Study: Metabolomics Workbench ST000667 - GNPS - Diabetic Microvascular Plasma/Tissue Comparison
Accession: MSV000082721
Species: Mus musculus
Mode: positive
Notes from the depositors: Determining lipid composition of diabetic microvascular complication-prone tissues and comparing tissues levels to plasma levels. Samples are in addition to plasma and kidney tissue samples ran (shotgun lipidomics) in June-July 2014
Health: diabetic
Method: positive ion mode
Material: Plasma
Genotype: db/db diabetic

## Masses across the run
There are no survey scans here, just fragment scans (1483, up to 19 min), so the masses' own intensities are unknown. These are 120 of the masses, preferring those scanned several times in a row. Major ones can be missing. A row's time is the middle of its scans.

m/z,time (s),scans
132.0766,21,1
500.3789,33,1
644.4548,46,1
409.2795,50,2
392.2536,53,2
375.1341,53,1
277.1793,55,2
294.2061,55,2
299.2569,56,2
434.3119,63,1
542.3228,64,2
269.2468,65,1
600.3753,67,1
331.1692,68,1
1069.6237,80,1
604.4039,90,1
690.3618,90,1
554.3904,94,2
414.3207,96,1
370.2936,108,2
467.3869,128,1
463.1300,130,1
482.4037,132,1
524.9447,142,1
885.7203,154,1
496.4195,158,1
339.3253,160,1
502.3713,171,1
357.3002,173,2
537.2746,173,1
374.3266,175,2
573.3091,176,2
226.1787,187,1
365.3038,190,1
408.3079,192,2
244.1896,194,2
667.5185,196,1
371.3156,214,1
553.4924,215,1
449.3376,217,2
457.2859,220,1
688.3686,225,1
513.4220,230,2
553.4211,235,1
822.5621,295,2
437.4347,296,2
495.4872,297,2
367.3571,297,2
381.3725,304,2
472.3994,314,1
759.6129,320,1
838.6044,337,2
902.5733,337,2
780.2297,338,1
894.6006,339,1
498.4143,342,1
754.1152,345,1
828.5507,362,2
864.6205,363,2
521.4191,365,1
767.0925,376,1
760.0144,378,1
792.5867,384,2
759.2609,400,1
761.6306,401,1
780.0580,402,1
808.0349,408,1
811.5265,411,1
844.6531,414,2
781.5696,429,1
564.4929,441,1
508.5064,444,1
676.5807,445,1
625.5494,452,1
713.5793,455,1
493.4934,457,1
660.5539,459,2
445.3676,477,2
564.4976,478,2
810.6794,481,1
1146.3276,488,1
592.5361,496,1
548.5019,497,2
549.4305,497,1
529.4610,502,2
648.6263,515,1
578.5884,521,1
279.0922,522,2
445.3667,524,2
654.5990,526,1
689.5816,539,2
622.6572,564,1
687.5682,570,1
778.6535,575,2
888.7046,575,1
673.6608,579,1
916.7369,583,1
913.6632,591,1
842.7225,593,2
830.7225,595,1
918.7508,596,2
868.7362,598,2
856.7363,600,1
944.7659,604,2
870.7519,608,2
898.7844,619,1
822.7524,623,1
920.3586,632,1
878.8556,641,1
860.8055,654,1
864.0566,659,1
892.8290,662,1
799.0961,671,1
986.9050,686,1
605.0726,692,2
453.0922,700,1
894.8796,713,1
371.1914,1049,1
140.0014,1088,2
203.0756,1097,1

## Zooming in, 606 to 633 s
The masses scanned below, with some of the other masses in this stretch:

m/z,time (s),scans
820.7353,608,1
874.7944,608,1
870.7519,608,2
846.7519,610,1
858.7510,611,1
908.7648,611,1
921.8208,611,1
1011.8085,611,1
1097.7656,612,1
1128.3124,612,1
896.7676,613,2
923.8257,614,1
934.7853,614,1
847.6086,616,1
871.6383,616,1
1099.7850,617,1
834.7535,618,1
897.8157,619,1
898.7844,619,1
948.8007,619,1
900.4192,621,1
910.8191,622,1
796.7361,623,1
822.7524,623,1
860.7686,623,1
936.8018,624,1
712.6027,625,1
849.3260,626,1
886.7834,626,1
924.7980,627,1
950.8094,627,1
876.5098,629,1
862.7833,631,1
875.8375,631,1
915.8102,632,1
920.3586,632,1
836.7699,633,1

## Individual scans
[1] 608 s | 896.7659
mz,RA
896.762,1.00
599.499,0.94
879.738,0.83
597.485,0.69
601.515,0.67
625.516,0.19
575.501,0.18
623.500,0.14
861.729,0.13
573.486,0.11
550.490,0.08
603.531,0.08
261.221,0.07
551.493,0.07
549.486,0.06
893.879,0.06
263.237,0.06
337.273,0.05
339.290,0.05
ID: triacylglycerol; TG 54:6; C57H98O6; [M+NH4]+.
Fragment ions:
896.762 = C57H102NO6+ (precursor)
861.729 = C57H97O5+ (loss of H2O + NH3)
625.516 = C41H69O4+
623.500 = C41H67O4+
597.485 = C39H65O4+
575.501 = C37H67O4+
573.486 = C37H65O4+
549.486 = C35H65O4+
339.290 = C21H39O3+
337.273 = C21H37O3+
263.237 = C18H31O+
261.221 = C18H29O+

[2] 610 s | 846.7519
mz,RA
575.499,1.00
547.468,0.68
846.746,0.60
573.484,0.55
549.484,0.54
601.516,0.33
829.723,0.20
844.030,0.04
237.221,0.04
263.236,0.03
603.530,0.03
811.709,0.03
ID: [M+NH4]+ of TG 50:3, C53H96O6 (rule-based lipid annotation).
Fragment ions:
846.746 = C53H100NO6+ (precursor)
601.516 = C39H69O4+

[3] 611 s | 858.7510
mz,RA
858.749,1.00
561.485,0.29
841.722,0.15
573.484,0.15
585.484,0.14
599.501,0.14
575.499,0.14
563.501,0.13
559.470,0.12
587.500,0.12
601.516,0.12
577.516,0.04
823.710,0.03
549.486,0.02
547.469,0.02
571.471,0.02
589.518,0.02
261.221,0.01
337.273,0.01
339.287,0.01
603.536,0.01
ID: [M+NH4]+ of TG 51:4, C54H96O6 (rule-based lipid annotation).
Fragment ions:
858.749 = C54H100NO6+ (precursor)
601.516 = C39H69O4+
599.501 = C39H67O4+
589.518 = C38H69O4+
585.484 = C38H65O4+
577.516 = C37H69O4+
573.484 = C37H65O4+
571.471 = C37H63O4+
563.501 = C36H67O4+
561.485 = C36H65O4+
559.470 = C36H63O4+
549.486 = C35H65O4+
547.469 = C35H63O4+
337.273 = C21H37O3+
261.221 = C18H29O+

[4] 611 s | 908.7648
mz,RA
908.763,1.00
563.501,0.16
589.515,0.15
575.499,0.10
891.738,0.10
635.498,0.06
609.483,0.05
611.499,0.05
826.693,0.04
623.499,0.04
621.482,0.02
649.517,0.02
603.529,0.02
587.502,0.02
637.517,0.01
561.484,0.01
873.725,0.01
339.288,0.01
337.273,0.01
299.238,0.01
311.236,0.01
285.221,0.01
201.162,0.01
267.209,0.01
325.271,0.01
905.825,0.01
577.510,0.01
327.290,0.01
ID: Tentative composition C56H103NNaO6+. This ion alone may not settle the call.
Fragment ions:
908.763 = C56H103NNaO6+ (precursor)
891.738 = C56H100NaO6+ (loss of NH3)
649.517 = C41H70NaO4+
637.517 = C40H70NaO4+
635.498 = C40H68NaO4+
623.499 = C39H68NaO4+
621.482 = C39H66NaO4+
611.499 = C38H68NaO4+
609.483 = C38H66NaO4+
603.529 = C37H72NaO4+
589.515 = C36H70NaO4+
575.499 = C35H68NaO4+
561.484 = C34H66NaO4+
299.238 = C21H31O+

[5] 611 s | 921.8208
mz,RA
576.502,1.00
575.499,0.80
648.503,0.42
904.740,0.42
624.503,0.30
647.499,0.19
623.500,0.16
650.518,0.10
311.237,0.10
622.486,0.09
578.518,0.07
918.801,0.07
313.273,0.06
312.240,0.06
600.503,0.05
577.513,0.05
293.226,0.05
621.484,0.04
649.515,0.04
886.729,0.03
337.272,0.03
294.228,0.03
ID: Tentative composition C61H109O5+. Much of the strong signal is not assigned to this ion.

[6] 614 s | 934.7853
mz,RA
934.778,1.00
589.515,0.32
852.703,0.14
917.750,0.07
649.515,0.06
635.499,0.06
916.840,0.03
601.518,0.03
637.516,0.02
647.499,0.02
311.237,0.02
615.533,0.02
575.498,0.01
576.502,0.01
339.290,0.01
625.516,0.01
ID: Precursor ion composition C60H104NO6+; no structure assigned.
Fragment ions:
934.778 = C60H104NO6+ (precursor)
852.703 = C54H94NO6+ (loss of C6H10)
637.516 = C42H69O4+
615.533 = C40H71O4+
601.518 = C39H69O4+
589.515 = C38H69O4+
311.237 = C22H31O+

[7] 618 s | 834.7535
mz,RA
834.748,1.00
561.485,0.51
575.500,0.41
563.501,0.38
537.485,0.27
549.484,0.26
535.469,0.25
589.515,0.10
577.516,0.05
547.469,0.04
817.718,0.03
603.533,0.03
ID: Lipid: TG 49:2 (C52H96O6, [M+NH4]+). Only the total of carbons and double bonds is known.
Fragment ions:
834.748 = C52H100NO6+ (precursor)
603.533 = C39H71O4+
589.515 = C38H69O4+
577.516 = C37H69O4+
575.500 = C37H67O4+
563.501 = C36H67O4+
561.485 = C36H65O4+
537.485 = C34H65O4+
535.469 = C34H63O4+

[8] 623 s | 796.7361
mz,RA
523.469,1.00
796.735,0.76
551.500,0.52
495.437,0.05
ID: Lipid: TG 46:0 (C49H94O6, [M+NH4]+). Only the total of carbons and double bonds is known.
Fragment ions:
796.735 = C49H98NO6+ (precursor)
551.500 = C35H67O4+
523.469 = C33H63O4+

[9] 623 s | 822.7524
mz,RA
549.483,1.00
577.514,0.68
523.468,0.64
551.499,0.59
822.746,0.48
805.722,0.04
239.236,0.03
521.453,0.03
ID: Level 3: TG 48:1 | C51H96O6 | [M+NH4]+. Only the total of carbons and double bonds is known.

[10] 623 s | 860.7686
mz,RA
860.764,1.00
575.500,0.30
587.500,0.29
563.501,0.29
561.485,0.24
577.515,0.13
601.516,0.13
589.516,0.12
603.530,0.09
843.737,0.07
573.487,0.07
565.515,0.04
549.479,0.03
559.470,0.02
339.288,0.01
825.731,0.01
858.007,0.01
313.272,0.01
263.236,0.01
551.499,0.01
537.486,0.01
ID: Level 3: TG 51:3 | C54H98O6 | [M+NH4]+.
Fragment ions:
860.764 = C54H102NO6+ (precursor)
825.731 = C54H97O5+ (loss of H2O + NH3)
601.516 = C39H69O4+
589.516 = C38H69O4+
587.500 = C38H67O4+
575.500 = C37H67O4+
573.487 = C37H65O4+
563.501 = C36H67O4+
561.485 = C36H65O4+
559.470 = C36H63O4+
339.288 = C21H39O3+

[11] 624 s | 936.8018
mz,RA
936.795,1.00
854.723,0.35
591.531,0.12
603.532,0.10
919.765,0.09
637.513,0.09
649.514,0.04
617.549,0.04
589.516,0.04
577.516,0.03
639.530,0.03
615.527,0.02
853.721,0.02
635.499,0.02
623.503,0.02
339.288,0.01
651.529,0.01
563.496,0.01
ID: The ion is C60H106NO6+. Class: Glycerolipids.
Fragment ions:
936.795 = C60H106NO6+ (precursor)
854.723 = C54H96NO6+ (loss of C6H10)
623.503 = C41H67O4+
617.549 = C40H73O4+
603.532 = C39H71O4+
589.516 = C38H69O4+
577.516 = C37H69O4+
339.288 = C21H39O3+

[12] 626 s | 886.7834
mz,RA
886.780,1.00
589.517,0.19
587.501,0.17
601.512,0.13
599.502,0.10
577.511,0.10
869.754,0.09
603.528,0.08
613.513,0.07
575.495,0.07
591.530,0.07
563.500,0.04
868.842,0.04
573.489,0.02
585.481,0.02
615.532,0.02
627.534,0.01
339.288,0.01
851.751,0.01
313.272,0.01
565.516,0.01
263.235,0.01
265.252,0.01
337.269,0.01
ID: [M+NH4]+ of TG 53:4, C56H100O6 (rule-based lipid annotation).
Fragment ions:
886.780 = C56H104NO6+ (precursor)
851.751 = C56H99O5+ (loss of H2O + NH3)
627.534 = C41H71O4+
615.532 = C40H71O4+
599.502 = C39H67O4+
589.517 = C38H69O4+
587.501 = C38H67O4+
573.489 = C37H65O4+
565.516 = C36H69O4+
563.500 = C36H67O4+
339.288 = C21H39O3+
313.272 = C19H37O3+
265.252 = C18H33O+
263.235 = C18H31O+

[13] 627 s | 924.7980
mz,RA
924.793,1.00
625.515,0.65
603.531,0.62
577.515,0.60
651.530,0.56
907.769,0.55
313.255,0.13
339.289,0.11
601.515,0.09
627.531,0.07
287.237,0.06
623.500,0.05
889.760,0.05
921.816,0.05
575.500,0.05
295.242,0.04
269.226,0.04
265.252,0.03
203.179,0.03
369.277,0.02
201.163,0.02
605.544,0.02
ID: Level 3: TG 56:6 | C59H102O6 | [M+NH4]+.
Fragment ions:
924.793 = C59H106NO6+ (precursor)
889.760 = C59H101O5+ (loss of H2O + NH3)
627.531 = C41H71O4+
623.500 = C41H67O4+
339.289 = C21H39O3+
295.242 = C22H31+
287.237 = C20H31O+
269.226 = C20H29+
265.252 = C18H33O+
203.179 = C15H23+

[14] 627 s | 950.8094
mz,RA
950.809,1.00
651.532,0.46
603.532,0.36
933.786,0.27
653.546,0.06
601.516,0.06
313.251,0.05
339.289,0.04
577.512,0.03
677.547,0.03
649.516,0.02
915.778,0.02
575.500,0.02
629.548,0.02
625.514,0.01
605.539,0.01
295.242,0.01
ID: Lipid: TG 58:7 (C61H104O6, [M+NH4]+).
Fragment ions:
950.809 = C61H108NO6+ (precursor)
933.786 = C61H105O6+ (loss of NH3)
915.778 = C61H103O5+ (loss of H2O + NH3)
677.547 = C45H73O4+
651.532 = C43H71O4+
649.516 = C43H69O4+
603.532 = C39H71O4+
601.516 = C39H69O4+
339.289 = C21H39O3+
313.251 = C22H33O+

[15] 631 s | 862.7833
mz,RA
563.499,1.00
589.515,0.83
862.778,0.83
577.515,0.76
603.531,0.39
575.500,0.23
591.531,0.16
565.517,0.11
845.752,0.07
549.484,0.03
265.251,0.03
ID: Lipid: TG 51:2 (C54H100O6, [M+NH4]+).
Fragment ions:
862.778 = C54H104NO6+ (precursor)
603.531 = C39H71O4+
591.531 = C38H71O4+
575.500 = C37H67O4+
565.517 = C36H69O4+

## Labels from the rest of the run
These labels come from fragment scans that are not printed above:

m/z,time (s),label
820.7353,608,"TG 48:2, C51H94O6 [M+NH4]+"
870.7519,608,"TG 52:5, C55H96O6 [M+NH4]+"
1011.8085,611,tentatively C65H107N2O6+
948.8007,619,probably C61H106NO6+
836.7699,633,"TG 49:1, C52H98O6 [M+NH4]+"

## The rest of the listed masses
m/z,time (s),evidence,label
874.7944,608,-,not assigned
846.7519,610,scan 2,"TG 50:3, C53H96O6 [M+NH4]+"
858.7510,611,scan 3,"TG 51:4, C54H96O6 [M+NH4]+"
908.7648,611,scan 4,tentatively C56H103NNaO6+
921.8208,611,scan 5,tentatively C61H109O5+ (the spectrum may be mixed)
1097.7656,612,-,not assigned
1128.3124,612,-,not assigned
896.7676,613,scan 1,"TG 54:6, C57H98O6 [M+NH4]+"
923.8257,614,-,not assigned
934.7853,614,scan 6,C60H104NO6+
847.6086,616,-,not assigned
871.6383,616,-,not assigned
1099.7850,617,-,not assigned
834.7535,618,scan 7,"TG 49:2, C52H96O6 [M+NH4]+"
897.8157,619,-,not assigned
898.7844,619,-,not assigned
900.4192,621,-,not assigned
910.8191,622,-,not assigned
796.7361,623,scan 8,"TG 46:0, C49H94O6 [M+NH4]+"
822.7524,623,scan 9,"TG 48:1, C51H96O6 [M+NH4]+"
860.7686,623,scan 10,"TG 51:3, C54H98O6 [M+NH4]+"
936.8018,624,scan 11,C60H106NO6+
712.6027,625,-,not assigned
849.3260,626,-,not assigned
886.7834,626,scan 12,"TG 53:4, C56H100O6 [M+NH4]+"
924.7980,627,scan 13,"TG 56:6, C59H102O6 [M+NH4]+"
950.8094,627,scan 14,"TG 58:7, C61H104O6 [M+NH4]+"
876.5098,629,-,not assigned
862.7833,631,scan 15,"TG 51:2, C54H100O6 [M+NH4]+"
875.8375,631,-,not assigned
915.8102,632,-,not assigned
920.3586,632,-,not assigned